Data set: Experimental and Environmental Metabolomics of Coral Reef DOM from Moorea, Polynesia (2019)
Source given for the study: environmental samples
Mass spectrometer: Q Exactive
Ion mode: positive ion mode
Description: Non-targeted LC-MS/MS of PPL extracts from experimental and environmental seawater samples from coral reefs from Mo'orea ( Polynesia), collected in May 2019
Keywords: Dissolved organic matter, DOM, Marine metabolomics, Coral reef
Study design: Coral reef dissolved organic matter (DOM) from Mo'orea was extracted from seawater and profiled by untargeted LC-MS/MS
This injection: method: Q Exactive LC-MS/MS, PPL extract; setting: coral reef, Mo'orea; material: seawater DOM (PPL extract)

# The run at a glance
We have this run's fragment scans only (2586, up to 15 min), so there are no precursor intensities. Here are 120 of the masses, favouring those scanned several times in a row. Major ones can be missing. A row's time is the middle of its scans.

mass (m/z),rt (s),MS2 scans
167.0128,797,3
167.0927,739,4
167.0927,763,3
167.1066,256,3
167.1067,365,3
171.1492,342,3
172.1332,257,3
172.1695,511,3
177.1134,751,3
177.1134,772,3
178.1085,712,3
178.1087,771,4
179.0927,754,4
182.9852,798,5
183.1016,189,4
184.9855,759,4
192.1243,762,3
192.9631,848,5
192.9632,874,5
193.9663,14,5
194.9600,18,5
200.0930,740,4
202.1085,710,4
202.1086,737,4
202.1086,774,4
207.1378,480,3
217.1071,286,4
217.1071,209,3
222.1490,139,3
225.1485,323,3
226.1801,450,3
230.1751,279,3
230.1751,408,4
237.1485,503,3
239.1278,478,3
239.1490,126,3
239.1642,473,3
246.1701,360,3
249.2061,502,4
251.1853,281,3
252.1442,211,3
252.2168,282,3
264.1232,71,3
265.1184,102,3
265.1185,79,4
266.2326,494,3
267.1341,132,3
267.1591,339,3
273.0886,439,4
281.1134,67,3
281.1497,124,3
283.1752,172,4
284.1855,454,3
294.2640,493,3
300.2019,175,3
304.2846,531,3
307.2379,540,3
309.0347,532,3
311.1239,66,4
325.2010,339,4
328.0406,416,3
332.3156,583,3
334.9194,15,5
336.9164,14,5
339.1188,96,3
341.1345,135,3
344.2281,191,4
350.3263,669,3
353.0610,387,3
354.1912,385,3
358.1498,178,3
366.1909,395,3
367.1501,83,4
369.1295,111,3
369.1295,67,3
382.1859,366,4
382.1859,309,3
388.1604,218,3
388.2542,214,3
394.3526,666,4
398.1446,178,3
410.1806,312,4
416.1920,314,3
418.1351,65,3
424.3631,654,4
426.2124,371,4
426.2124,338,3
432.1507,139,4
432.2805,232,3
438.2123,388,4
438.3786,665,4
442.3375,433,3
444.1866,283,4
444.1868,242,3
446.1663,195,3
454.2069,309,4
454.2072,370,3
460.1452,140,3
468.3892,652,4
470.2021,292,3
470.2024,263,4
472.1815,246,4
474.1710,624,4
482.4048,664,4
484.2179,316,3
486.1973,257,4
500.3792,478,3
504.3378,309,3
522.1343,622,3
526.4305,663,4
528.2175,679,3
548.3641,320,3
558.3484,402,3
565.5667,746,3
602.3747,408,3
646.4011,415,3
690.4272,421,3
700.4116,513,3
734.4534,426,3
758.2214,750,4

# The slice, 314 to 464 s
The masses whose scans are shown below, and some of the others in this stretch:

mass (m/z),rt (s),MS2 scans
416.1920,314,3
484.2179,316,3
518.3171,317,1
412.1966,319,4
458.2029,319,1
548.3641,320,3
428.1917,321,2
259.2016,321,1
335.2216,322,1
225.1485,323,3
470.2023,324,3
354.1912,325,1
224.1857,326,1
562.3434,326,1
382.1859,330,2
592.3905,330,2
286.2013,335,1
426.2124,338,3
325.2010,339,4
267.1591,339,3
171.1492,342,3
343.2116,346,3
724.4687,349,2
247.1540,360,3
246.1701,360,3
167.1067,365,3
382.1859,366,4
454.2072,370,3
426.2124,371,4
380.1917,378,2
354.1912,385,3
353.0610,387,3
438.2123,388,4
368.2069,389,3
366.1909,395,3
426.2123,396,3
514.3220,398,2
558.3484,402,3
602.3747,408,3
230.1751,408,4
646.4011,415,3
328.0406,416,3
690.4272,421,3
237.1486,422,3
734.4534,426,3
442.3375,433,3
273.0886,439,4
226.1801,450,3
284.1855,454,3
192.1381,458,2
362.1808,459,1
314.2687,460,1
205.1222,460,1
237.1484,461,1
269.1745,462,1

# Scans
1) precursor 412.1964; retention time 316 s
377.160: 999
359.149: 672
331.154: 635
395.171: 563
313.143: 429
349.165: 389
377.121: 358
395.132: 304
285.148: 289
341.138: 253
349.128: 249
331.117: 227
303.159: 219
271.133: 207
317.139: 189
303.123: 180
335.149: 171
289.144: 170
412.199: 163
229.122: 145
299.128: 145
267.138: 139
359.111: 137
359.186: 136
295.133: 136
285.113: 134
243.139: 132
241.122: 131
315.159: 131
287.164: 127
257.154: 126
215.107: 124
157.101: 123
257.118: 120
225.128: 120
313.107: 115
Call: Likely formula C20H26O8 ([M+NH4]+, ion C20H30NO8+). Confidence 0.97.

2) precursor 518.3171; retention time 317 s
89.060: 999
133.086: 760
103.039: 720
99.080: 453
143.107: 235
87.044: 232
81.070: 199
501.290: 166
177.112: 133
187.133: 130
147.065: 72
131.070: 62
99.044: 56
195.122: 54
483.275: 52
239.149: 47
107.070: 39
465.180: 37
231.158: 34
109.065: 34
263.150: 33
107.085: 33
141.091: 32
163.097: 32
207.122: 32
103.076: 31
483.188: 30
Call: Assigned product ions: 133.086 C6H13O3+, 103.039 C4H7O3+, 99.080 C6H11O+, 89.060 C4H9O2+. Likely formula C22H44O12 ([M+NH4]+, ion C22H48NO12+). Confidence 1.00.

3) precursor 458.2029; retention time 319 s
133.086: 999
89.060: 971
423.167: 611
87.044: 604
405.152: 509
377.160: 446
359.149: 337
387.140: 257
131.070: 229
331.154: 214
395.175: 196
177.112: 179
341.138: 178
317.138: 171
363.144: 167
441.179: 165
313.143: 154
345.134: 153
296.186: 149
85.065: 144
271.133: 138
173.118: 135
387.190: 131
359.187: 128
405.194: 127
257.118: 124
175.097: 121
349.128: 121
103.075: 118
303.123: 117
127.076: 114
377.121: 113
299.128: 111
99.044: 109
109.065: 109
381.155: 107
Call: Peaks explained: 377.160 C20H25O7+, 359.149 C20H23O6+, 133.086 C6H13O3+, 131.070 C6H11O3+, 89.060 C4H9O2+, 87.044 C4H7O2+. Likely formula C21H28O10 ([M+NH4]+, ion C21H32NO10+). Confidence 0.94.

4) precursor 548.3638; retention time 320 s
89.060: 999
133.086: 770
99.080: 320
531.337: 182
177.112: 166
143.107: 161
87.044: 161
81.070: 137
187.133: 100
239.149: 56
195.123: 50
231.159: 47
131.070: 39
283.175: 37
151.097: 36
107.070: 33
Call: Likely formula C24H50O12 ([M+NH4]+, ion C24H54NO12+). Confidence 0.99.

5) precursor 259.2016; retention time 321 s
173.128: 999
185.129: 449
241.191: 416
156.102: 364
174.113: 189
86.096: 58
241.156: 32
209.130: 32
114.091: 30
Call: Assigned ions: 241.191 C13H25N2O2+, 185.129 C9H17N2O2+, 174.113 C8H16NO3+, 173.128 C8H17N2O2+, 156.102 C8H14NO2+, 86.096 C5H12N+. Likely formula C13H26N2O3 ([M+H]+, ion C13H27N2O3+). Confidence 0.97.

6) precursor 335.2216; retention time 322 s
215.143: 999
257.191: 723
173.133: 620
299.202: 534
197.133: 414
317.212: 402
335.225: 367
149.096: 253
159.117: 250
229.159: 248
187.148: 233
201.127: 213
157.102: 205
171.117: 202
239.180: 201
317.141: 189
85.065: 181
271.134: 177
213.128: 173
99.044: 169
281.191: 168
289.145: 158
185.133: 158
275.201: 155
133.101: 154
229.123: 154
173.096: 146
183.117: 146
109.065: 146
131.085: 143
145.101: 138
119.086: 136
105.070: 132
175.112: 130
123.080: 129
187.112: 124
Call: Fragment formulas: 257.191 C18H25O+, 215.143 C15H19O+. Ion formula C20H31O4+; adduct and structure open. Confidence 1.00.

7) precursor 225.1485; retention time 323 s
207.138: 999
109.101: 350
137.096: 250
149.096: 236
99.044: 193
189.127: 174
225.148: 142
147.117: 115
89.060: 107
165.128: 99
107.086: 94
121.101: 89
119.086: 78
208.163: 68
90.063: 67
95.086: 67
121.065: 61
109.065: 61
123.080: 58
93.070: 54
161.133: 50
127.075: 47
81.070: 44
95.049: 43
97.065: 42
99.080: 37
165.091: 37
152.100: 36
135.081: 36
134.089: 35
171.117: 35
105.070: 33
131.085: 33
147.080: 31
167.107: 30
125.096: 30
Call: Likely formula C13H20O3 ([M+H]+, ion C13H21O3+). Confidence 0.89.

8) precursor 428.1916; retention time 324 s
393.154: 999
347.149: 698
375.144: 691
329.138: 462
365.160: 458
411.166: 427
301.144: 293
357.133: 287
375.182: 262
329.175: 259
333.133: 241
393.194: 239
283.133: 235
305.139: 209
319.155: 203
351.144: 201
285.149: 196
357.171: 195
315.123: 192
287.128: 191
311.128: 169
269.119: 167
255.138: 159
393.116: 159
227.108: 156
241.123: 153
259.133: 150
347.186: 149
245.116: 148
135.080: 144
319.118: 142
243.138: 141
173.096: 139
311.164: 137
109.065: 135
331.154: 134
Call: Assigned ions: 393.154 C20H25O8+, 375.144 C20H23O7+, 347.149 C19H23O6+. Likely formula C20H26O9 ([M+NH4]+, ion C20H30NO9+). Confidence 0.98.

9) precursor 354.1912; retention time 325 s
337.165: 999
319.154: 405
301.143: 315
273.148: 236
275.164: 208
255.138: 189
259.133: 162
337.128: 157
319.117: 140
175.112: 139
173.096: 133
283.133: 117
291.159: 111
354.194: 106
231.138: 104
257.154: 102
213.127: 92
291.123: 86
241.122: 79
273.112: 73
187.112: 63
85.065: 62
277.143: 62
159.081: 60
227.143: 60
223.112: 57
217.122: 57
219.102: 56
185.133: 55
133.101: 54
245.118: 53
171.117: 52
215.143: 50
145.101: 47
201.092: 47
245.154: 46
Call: Likely formula C18H24O6 ([M+NH4]+, ion C18H28NO6+). Confidence 1.00.

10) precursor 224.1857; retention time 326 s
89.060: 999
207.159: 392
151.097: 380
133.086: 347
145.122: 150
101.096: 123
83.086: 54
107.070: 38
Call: Fragment formulas: 207.159 C10H23O4+, 151.097 C6H15O4+, 145.122 C8H17O2+, 89.060 C4H9O2+. Triethylene glycol monobutyl ether, CCCCOCCOCCOCCO; C10H22O4, [M+NH4]+. No standard was run. Confidence 0.96. Likely class: Organooxygen compounds.
Ranked candidates for C10H22O4 [M+NH4]+: 96% Triethylene glycol monobutyl ether, CCCCOCCOCCOCCO; 4% not listed

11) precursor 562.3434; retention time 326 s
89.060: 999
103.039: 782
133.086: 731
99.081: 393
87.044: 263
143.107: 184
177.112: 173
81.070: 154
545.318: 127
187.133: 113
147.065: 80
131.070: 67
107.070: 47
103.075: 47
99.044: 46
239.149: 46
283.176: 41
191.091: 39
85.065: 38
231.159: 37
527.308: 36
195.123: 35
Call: Likely formula C24H48O13 ([M+NH4]+, ion C24H52NO13+). Confidence 1.00.

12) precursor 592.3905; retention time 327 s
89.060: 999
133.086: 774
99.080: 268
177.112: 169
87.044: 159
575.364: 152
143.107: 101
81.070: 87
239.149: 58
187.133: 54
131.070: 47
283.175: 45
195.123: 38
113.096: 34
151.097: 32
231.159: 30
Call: Level 3: related to the [M+NH4]+ ion of dodecaethylene glycol, OCCOCCOCCOCCOCCOCCOCCOCCOCCOCCOCCOCCO, with +C2H4 (+28.0313 Da). (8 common, 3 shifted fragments) So [M+NH4]+ of C26H54O13. Treat the relationship as a lead only.

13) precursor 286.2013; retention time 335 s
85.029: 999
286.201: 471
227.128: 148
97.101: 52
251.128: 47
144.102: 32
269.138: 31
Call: Ion formula C15H28NO4+; adduct and structure open. Confidence 1.00.

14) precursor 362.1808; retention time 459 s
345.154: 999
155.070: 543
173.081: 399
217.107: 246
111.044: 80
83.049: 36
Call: Likely formula C16H24O8 ([M+NH4]+, ion C16H28NO8+). Confidence 0.99. Likely class: Carboxylic acids and derivatives.
Ranked candidates for C16H24O8 [M+NH4]+: 44% 1,4,11,14-tetraoxacycloicosane-5,10,15,20-tetrone, O=C1CCCCC(=O)OCCOC(=O)CCCCC(=O)OCCO1; 3% 1,6,11,16-tetraoxacycloicosane-2,5,12,15-tetrone, O=C1CCC(=O)OCCCCOC(=O)CCC(=O)OCCCCO1; 53% not listed

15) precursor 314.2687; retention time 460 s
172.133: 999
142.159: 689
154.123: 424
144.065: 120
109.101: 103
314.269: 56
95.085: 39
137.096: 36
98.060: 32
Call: Assigned product ions: 172.133 C9H18NO2+, 142.159 C9H20N+. Ion formula C18H36NO3+; adduct and structure open. Confidence 0.99.

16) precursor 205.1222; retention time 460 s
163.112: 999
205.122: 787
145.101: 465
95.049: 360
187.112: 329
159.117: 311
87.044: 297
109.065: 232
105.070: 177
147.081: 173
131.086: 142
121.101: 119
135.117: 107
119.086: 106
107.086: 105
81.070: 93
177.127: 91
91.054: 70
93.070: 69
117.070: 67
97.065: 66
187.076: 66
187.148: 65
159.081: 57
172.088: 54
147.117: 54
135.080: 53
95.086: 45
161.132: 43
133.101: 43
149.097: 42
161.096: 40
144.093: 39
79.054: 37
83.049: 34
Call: Ion formula C13H17O2+; adduct and structure open. Confidence 1.00.

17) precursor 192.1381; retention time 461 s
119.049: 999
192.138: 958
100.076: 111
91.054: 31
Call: DEET, CCN(CC)C(=O)c1cccc(C)c1; C12H17NO, [M+H]+. No standard was run. Confidence 0.94. Likely class: Benzene and substituted derivatives.
Ranked candidates for C12H17NO [M+H]+: 94% DEET, CCN(CC)C(=O)c1cccc(C)c1; 6% not listed

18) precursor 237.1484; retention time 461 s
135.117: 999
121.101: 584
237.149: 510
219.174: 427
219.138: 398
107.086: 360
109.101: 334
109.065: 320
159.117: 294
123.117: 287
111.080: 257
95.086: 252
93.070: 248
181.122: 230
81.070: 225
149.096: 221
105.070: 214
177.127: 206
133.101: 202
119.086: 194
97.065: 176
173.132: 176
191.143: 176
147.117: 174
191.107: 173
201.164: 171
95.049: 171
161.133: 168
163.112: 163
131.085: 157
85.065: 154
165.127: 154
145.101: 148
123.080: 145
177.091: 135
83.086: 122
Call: Ion formula C14H21O3+; adduct and structure open. Confidence 1.00.

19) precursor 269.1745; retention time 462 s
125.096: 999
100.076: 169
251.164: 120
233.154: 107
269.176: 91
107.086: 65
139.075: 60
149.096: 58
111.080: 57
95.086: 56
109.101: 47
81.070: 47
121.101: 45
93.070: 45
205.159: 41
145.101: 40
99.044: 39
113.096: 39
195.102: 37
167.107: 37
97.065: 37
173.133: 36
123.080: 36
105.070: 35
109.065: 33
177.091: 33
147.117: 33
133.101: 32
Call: Ion formula C15H25O4+; adduct and structure open. Confidence 1.00.

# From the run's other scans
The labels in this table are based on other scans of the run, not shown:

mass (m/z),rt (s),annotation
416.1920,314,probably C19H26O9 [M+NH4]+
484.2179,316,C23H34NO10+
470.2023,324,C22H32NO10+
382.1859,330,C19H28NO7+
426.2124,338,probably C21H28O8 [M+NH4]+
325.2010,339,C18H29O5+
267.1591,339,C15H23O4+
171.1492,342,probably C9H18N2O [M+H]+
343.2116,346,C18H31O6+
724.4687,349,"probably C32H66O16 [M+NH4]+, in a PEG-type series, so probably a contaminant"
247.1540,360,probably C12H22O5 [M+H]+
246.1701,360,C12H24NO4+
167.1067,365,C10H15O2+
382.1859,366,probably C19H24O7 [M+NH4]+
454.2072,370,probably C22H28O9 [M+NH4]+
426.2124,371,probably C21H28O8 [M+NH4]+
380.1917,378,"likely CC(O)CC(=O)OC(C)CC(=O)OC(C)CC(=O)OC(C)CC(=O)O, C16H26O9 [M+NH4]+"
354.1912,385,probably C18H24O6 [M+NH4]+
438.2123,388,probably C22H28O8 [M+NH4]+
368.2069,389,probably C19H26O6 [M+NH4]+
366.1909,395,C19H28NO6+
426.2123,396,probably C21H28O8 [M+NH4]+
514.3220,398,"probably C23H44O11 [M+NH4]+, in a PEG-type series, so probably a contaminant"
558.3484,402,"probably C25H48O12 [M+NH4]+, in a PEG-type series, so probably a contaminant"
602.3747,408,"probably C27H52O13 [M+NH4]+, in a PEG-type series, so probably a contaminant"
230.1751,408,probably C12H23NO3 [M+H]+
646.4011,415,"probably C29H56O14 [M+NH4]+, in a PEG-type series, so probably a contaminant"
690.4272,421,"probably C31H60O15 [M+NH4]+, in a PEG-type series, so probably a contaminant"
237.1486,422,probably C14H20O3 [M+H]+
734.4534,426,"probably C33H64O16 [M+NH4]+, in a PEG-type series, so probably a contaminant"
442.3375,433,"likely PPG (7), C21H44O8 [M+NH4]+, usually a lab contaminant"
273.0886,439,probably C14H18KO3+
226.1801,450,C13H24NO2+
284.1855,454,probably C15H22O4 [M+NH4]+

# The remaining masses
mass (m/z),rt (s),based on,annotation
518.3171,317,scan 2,probably C22H44O12 [M+NH4]+
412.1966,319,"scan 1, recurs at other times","probably C20H26O8 [M+NH4]+ (perhaps background, or a peak's tail)"
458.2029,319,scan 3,probably C21H28O10 [M+NH4]+
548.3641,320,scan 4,"probably C24H50O12 [M+NH4]+, in a PEG-type series, so probably a contaminant"
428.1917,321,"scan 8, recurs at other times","probably C20H26O9 [M+NH4]+ (perhaps background, or a peak's tail)"
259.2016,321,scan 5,probably C13H26N2O3 [M+H]+
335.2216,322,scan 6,"C20H31O4+, in a PEG-type series, so probably a contaminant"
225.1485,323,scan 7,probably C13H20O3 [M+H]+
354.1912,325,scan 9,probably C18H24O6 [M+NH4]+
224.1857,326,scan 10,"Triethylene glycol monobutyl ether, C10H22O4 [M+NH4]+, usually a lab contaminant"
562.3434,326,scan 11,probably C24H48O13 [M+NH4]+
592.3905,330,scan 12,"probably C26H54O13 [M+NH4]+, in a PEG-type series, so probably a contaminant"
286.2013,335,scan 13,C15H28NO4+
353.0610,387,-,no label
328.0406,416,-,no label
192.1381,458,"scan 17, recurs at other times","DEET, C12H17NO [M+H]+ (perhaps background, or a peak's tail)"
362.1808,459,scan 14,probably C16H24O8 [M+NH4]+
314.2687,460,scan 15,C18H36NO3+
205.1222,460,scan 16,C13H17O2+
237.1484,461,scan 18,C14H21O3+
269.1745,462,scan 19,C15H25O4+